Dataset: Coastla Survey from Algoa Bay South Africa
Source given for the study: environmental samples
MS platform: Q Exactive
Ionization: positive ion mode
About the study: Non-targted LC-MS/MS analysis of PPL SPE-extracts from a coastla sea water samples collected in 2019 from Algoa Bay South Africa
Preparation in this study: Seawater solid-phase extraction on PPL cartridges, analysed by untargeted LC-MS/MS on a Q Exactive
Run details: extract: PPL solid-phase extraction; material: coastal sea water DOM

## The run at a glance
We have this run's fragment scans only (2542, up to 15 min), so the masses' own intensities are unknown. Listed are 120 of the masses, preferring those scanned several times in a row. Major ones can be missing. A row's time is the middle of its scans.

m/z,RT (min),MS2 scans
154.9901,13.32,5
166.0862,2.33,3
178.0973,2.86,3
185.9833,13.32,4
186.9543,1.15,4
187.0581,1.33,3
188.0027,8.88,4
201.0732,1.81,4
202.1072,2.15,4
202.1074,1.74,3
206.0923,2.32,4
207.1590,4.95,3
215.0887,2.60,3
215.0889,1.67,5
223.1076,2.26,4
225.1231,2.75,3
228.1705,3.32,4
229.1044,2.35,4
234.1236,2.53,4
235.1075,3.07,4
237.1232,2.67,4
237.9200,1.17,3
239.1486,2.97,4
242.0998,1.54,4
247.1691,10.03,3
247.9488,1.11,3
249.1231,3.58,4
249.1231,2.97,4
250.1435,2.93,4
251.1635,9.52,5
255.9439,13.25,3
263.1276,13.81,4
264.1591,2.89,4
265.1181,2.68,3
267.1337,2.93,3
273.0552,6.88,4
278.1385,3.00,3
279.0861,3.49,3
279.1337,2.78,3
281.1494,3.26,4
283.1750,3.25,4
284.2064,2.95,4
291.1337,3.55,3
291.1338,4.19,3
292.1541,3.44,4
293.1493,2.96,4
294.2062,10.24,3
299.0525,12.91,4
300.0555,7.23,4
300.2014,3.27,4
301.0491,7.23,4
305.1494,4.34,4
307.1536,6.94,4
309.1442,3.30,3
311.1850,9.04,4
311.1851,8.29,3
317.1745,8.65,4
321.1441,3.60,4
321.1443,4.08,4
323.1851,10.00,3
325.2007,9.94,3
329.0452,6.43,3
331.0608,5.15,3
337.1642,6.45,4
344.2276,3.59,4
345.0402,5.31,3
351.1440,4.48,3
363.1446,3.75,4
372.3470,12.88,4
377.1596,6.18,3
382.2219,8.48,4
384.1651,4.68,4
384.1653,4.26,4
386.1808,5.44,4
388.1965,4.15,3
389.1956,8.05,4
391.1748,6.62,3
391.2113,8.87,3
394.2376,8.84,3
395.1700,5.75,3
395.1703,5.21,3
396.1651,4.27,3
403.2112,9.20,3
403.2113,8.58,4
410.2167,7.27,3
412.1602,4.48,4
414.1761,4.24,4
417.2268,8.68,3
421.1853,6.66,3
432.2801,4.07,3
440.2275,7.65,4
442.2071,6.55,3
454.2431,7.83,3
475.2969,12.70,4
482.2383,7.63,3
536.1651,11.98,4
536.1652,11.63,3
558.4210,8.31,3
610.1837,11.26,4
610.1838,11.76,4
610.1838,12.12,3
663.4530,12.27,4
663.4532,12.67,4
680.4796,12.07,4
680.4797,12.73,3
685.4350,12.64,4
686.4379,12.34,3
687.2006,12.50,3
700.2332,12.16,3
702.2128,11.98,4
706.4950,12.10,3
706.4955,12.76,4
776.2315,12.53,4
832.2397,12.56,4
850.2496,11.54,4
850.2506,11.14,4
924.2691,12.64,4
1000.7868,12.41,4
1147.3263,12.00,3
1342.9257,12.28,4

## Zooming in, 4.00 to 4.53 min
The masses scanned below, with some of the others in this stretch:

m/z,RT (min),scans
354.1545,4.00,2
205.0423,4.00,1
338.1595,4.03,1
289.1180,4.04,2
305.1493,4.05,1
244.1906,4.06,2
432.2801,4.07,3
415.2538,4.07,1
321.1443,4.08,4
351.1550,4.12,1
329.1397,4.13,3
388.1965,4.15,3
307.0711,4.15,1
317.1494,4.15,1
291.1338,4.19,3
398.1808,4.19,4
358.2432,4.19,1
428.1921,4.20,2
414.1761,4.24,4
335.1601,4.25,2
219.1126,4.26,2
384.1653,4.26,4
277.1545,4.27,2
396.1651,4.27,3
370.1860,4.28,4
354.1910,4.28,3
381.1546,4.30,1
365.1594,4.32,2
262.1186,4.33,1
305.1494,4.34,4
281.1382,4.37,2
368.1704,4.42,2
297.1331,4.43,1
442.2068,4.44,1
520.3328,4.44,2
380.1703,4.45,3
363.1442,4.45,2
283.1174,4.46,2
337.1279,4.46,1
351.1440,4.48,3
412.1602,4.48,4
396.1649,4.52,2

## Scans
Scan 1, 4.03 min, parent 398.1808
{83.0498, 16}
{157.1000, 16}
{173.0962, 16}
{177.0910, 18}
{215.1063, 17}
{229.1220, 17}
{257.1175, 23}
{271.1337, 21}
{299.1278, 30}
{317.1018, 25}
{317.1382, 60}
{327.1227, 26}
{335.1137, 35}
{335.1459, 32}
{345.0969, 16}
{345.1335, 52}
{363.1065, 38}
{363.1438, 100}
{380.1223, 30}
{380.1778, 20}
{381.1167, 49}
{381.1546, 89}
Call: Peaks explained: 381.1546 C19H25O8+, 363.1438 C19H23O7+, 345.1335 C19H21O6+, 317.1382 C18H21O5+. Ion C19H28NO8+, likely [M+NH4]+ of C19H24O8; structure open. Confidence 0.94.

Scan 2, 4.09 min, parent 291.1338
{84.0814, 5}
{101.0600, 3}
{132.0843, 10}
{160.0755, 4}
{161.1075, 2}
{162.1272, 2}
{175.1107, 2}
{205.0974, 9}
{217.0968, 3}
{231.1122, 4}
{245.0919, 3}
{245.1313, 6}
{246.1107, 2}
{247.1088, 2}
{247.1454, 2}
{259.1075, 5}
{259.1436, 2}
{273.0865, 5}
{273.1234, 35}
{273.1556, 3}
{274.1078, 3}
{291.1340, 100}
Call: Composition C15H19N2O4+; not identified further. Confidence 1.00.

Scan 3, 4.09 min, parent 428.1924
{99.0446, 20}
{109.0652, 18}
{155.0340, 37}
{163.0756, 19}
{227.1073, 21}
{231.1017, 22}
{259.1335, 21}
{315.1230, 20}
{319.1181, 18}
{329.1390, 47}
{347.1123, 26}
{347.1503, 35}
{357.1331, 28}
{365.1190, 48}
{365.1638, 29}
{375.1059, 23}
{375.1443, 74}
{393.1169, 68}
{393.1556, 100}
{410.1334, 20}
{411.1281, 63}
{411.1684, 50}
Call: Fragments: 393.1556 C20H25O8+, 375.1443 C20H23O7+. Ion C20H30NO9+, likely [M+NH4]+ of C20H26O9; structure open. Confidence 0.93.

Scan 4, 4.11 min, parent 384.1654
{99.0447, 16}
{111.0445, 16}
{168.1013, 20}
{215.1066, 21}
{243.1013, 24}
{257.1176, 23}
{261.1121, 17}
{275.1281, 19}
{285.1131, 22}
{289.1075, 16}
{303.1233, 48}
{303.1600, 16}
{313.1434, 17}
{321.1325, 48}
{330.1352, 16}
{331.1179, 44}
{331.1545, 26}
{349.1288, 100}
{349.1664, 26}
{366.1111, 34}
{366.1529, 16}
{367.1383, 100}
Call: Composition C18H26NO8+; not identified further. Confidence 1.00.

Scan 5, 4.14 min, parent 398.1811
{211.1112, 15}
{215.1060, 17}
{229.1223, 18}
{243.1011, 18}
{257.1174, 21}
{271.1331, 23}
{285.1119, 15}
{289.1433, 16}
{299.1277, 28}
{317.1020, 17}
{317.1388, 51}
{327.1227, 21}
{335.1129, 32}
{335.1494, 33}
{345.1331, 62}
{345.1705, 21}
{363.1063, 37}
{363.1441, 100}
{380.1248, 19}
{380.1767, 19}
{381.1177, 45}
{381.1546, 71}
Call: Mass differences fit NH3 to 381.1546, H2O + NH3 to 363.1441. Tentative formulas, best first: C19H28NO8+ 0.53. Top candidate: [M+NH4]+ of C19H24O8. If C19H28NO8+: assigned product ions: 381.1546 C19H25O8+, 363.1441 C19H23O7+, 345.1331 C19H21O6+. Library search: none.

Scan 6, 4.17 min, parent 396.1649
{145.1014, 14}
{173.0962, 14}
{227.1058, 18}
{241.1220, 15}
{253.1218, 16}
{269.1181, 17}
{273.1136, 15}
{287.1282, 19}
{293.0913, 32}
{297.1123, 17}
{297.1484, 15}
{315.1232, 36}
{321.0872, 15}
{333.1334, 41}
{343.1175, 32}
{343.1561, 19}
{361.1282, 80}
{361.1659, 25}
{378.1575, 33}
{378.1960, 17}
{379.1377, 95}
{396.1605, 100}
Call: Mass differences fit H2O + NH3 to 361.1282. Tentative formulas, best first: C19H26NO8+ 0.93. If C19H26NO8+: fragment formulas: 379.1377 C19H23O8+, 361.1282 C19H21O7+, 333.1334 C18H21O6+, 315.1232 C18H19O5+. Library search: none.

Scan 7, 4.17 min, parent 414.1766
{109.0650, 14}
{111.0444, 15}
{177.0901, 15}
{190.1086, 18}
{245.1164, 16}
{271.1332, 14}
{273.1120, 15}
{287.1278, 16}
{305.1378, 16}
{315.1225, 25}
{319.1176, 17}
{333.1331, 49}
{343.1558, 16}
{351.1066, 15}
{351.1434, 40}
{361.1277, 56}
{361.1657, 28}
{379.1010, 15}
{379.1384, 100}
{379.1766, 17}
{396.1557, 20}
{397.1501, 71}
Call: Fragments: 397.1501 C19H25O9+, 379.1384 C19H23O8+. Ion C19H28NO9+, likely [M+NH4]+ of C19H24O9; structure open. Confidence 0.91.

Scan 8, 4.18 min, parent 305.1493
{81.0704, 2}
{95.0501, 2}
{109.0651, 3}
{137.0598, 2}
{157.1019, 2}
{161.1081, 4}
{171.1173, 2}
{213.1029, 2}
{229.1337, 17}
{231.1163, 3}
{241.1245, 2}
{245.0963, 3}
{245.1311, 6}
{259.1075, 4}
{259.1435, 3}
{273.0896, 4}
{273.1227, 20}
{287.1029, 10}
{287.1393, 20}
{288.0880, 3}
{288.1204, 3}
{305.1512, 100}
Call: Assigned ions: 287.1393 C16H19N2O3+, 273.1227 C15H17N2O3+. Composition C16H21N2O4+; not identified further. Confidence 0.99.

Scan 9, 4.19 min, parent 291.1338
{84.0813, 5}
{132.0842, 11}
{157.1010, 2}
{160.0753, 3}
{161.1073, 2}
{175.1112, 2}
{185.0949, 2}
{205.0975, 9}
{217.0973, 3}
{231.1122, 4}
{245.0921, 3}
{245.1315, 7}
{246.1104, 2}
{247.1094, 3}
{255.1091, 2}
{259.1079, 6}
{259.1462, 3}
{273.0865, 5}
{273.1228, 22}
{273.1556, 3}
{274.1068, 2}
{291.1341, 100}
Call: Assigned product ions: 273.1228 C15H17N2O3+, 259.1079 C14H15N2O3+, 231.1122 C13H15N2O2+, 205.0975 C11H13N2O2+, 160.0753 C10H10NO+, 84.0813 C5H10N+. Composition C15H19N2O4+; not identified further. Confidence 1.00.

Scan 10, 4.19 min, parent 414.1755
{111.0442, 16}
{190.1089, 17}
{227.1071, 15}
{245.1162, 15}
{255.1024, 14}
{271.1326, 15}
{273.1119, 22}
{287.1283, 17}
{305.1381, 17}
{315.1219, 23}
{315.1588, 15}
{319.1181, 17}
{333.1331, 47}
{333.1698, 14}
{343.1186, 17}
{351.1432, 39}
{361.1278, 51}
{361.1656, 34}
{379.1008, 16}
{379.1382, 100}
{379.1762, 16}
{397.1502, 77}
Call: Assigned product ions: 397.1502 C19H25O9+, 379.1382 C19H23O8+. Ion C19H28NO9+, likely [M+NH4]+ of C19H24O9; structure open. Confidence 0.95.

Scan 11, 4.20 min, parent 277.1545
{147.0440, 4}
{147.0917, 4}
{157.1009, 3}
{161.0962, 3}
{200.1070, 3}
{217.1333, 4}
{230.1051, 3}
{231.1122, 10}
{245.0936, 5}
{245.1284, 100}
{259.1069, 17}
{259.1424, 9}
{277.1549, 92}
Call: Fragment formulas: 245.1284 C14H17N2O2+, 231.1122 C13H15N2O2+. Tentative composition C15H21N2O3+. Confidence 0.74.
Chance of each structure for C15H20N2O3 [M+H]+: 0.17 COC12ONC(c3ccccc3O)C1N1CCC2CC1; 0.83 none of these

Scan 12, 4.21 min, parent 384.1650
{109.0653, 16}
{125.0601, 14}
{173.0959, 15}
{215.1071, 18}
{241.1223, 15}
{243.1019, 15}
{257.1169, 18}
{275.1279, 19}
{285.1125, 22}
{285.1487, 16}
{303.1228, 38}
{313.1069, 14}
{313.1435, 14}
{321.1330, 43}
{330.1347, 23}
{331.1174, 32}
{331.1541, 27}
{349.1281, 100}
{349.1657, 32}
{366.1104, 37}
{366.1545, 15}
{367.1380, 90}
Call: Peaks explained: 367.1380 C18H23O8+, 349.1281 C18H21O7+, 321.1330 C17H21O6+, 303.1228 C17H19O5+. Composition C18H26NO8+; not identified further. Confidence 1.00.

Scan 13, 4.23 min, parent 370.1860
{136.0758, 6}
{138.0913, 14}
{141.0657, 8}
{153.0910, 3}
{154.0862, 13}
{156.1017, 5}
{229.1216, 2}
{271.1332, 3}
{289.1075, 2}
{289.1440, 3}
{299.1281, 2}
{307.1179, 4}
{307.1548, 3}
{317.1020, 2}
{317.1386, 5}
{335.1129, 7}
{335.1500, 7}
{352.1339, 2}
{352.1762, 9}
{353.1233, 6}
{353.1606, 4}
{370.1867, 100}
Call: Assigned ions: 352.1762 C18H26NO6+, 335.1500 C18H23O6+, 317.1386 C18H21O5+, 154.0862 C8H12NO2+, 138.0913 C8H12NO+, 136.0758 C8H10NO+. Composition C18H28NO7+; not identified further. Confidence 0.98.

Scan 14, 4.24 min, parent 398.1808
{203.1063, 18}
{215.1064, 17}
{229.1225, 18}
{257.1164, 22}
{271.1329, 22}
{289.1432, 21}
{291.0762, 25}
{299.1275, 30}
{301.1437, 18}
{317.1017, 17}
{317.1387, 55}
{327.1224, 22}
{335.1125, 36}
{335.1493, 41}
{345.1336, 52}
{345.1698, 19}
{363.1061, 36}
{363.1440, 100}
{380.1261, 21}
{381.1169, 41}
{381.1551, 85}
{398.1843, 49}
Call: Assigned ions: 381.1551 C19H25O8+, 363.1440 C19H23O7+, 317.1387 C18H21O5+. Ion C19H28NO8+, likely [M+NH4]+ of C19H24O8; structure open. Confidence 0.96.

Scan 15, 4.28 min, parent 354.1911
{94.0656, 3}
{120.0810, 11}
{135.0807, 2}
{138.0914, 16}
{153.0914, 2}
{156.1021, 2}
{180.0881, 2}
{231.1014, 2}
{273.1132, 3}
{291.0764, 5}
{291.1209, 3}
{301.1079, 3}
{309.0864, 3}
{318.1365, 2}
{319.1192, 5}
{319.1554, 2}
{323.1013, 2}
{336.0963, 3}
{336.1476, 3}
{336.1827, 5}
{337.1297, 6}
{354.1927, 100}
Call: Mass differences fit H2O + NH3 to 319.1554. Peaks explained: 273.1132 C16H17O4+, 138.0914 C8H12NO+, 120.0810 C8H10N+. Ion C18H28NO6+, likely [M+H]+ of C18H27NO6; structure open.

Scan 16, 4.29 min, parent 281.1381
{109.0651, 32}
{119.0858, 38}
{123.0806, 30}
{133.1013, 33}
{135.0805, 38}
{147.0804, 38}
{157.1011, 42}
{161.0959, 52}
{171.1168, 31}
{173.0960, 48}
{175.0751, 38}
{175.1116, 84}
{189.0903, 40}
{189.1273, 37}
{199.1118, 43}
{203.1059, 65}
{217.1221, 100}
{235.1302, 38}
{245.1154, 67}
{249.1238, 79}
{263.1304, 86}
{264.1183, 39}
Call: Assigned ions: 217.1221 C14H17O2+, 203.1059 C13H15O2+, 199.1118 C14H15O+, 175.1116 C12H15O+. Ion C15H21O5+, likely [M+H]+ of C15H20O5; structure open. Confidence 0.91.

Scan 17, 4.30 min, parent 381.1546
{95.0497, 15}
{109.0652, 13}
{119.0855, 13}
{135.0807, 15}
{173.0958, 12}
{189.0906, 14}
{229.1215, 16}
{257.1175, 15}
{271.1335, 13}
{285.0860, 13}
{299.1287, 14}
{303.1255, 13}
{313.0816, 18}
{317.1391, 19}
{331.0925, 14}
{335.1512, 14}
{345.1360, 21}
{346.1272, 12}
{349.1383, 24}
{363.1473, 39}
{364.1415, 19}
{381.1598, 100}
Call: Mass differences fit CH2O2 + H2O to 317.1391. Low-mass fragments fit 119.0855 C9H11+, 109.0652 C7H9O+, 95.0497 C6H7O+. Formula: undetermined. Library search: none.

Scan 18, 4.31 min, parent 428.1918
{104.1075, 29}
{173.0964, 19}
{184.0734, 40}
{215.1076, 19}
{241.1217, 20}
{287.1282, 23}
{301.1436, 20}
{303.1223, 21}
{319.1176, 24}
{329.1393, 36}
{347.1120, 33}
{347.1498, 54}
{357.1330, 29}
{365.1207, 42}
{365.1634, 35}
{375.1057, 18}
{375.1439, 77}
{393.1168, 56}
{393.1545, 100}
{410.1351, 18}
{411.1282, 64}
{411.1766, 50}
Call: Mass differences fit H2O + NH3 to 393.1545. Low-mass fragments fit 104.1075 C5H14NO+. Formula: undetermined. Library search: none.

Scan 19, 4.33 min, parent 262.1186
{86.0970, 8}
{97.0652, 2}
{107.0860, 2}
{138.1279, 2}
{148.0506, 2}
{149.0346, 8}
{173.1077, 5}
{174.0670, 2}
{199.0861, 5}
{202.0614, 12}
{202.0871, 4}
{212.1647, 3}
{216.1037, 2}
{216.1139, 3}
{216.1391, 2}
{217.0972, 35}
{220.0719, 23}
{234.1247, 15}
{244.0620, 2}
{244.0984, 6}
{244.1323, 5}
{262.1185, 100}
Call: Mass differences fit CO to 234.1247, C3H6 to 220.0719, CH3NO to 217.0972. Assigned ions: 234.1247 C12H16N3O2+, 220.0719 C10H10N3O3+, 217.0972 C12H13N2O2+, 202.0614 C10H8N3O2+. Likely Imazapyr, CC(C)C1(C)NC(c2ncccc2C(=O)O)=NC1=O (C13H15N3O3, [M+H]+). Confidence 0.82. Likely class: Carboxylic acids and derivatives.
Chance of each structure for C13H15N3O3 [M+H]+: 0.82 Imazapyr, CC(C)C1(C)NC(c2ncccc2C(=O)O)=NC1=O; 0.18 none of these

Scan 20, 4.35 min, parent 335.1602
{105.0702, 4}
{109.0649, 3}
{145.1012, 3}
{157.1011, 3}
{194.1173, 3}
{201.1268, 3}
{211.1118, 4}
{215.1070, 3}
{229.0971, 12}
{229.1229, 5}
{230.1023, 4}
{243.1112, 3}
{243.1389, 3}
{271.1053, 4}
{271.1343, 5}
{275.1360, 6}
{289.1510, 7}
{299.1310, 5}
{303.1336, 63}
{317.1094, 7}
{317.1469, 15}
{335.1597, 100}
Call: Mass differences fit CH4O to 303.1336. Peaks explained: 303.1336 C16H19N2O4+, 229.0971 C13H13N2O2+. Tentative composition C17H23N2O5+. Confidence 0.52.

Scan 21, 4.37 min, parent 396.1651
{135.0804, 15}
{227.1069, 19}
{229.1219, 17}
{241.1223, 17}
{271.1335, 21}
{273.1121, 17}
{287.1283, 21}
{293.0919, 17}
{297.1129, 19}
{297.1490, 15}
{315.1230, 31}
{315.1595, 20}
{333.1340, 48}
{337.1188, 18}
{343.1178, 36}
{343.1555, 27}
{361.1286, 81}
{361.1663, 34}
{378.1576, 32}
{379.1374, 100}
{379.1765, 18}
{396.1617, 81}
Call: Mass differences fit H2O + NH3 to 361.1286. Formula: undetermined. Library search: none.

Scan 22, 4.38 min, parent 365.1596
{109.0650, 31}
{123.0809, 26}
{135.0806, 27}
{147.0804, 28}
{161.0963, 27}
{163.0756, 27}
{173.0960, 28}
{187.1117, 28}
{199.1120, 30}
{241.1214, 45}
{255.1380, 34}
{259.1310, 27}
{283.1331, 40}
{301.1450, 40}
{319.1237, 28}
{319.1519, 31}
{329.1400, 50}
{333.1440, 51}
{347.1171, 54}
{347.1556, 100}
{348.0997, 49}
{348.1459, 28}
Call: Mass differences fit 2 H2O to 329.1400, CH2O2 + H2O to 301.1450. Low-mass fragments fit 109.0650 C7H9O+. Formula: undetermined. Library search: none.

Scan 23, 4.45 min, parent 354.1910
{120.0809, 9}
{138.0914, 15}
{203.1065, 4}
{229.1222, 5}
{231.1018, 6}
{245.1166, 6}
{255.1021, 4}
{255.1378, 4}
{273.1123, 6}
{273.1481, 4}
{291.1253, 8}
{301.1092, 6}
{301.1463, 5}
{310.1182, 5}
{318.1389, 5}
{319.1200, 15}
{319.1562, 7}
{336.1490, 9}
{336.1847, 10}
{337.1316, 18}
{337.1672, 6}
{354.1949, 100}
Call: Low-mass fragments fit 138.0914 C8H12NO+, 120.0809 C8H10N+. Formula: undetermined. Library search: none.

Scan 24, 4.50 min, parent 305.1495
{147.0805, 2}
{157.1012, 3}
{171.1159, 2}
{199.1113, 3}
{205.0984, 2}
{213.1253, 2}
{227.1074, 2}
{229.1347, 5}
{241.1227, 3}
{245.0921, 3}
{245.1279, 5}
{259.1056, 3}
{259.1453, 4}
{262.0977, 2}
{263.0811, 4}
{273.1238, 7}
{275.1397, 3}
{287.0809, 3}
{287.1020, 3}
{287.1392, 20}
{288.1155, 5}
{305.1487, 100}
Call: Assigned ions: 287.1392 C16H19N2O3+, 273.1238 C15H17N2O3+. Composition C16H21N2O4+; not identified further. Confidence 0.94.

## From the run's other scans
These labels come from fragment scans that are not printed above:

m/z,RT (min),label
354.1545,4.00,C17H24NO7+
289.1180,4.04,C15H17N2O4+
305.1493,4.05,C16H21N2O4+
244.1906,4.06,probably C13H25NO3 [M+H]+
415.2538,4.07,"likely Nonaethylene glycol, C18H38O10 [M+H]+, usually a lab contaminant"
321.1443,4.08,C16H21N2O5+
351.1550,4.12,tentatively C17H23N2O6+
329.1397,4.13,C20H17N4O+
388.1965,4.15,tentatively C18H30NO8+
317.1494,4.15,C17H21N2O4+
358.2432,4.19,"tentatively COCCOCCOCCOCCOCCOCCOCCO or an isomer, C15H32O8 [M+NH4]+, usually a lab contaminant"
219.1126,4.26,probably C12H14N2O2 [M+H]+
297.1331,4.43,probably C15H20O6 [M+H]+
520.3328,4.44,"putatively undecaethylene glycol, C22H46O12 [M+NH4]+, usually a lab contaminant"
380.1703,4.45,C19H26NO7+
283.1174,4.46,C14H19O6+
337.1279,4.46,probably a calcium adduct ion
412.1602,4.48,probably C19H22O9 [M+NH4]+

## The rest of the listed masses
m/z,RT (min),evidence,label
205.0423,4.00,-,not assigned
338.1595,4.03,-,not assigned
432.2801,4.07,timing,"probably [M+NH4]+ of the molecule that gives 415.2538 (likely Nonaethylene glycol), usually a lab contaminant"
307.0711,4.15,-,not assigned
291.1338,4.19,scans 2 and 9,C15H19N2O4+
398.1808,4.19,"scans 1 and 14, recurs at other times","probably C19H24O8 [M+NH4]+ (perhaps background, or a peak's tail)"
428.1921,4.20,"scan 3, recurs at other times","probably C20H26O9 [M+NH4]+ (perhaps background, or a peak's tail)"
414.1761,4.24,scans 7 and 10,probably C19H24O9 [M+NH4]+
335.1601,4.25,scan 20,tentatively C17H23N2O5+
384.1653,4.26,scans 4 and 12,C18H26NO8+
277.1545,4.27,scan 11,tentatively C15H21N2O3+
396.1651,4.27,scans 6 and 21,not assigned
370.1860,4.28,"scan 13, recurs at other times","C18H28NO7+ (perhaps background, or a peak's tail)"
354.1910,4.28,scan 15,probably C18H27NO6 [M+H]+
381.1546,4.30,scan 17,not assigned
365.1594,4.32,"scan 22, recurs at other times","not assigned (perhaps background, or a peak's tail)"
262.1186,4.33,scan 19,"likely Imazapyr, C13H15N3O3 [M+H]+"
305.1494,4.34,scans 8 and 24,C16H21N2O4+
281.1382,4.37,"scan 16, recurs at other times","probably C15H20O5 [M+H]+ (perhaps background, or a peak's tail)"
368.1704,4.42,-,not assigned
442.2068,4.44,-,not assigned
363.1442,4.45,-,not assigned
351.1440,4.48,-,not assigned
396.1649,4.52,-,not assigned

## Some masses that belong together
- At 4.07 min, 2 masses probably come from one molecule, likely Nonaethylene glycol (C18H38O10), usually a lab contaminant: 415.2538 [M+H]+ and 432.2801 [M+NH4]+.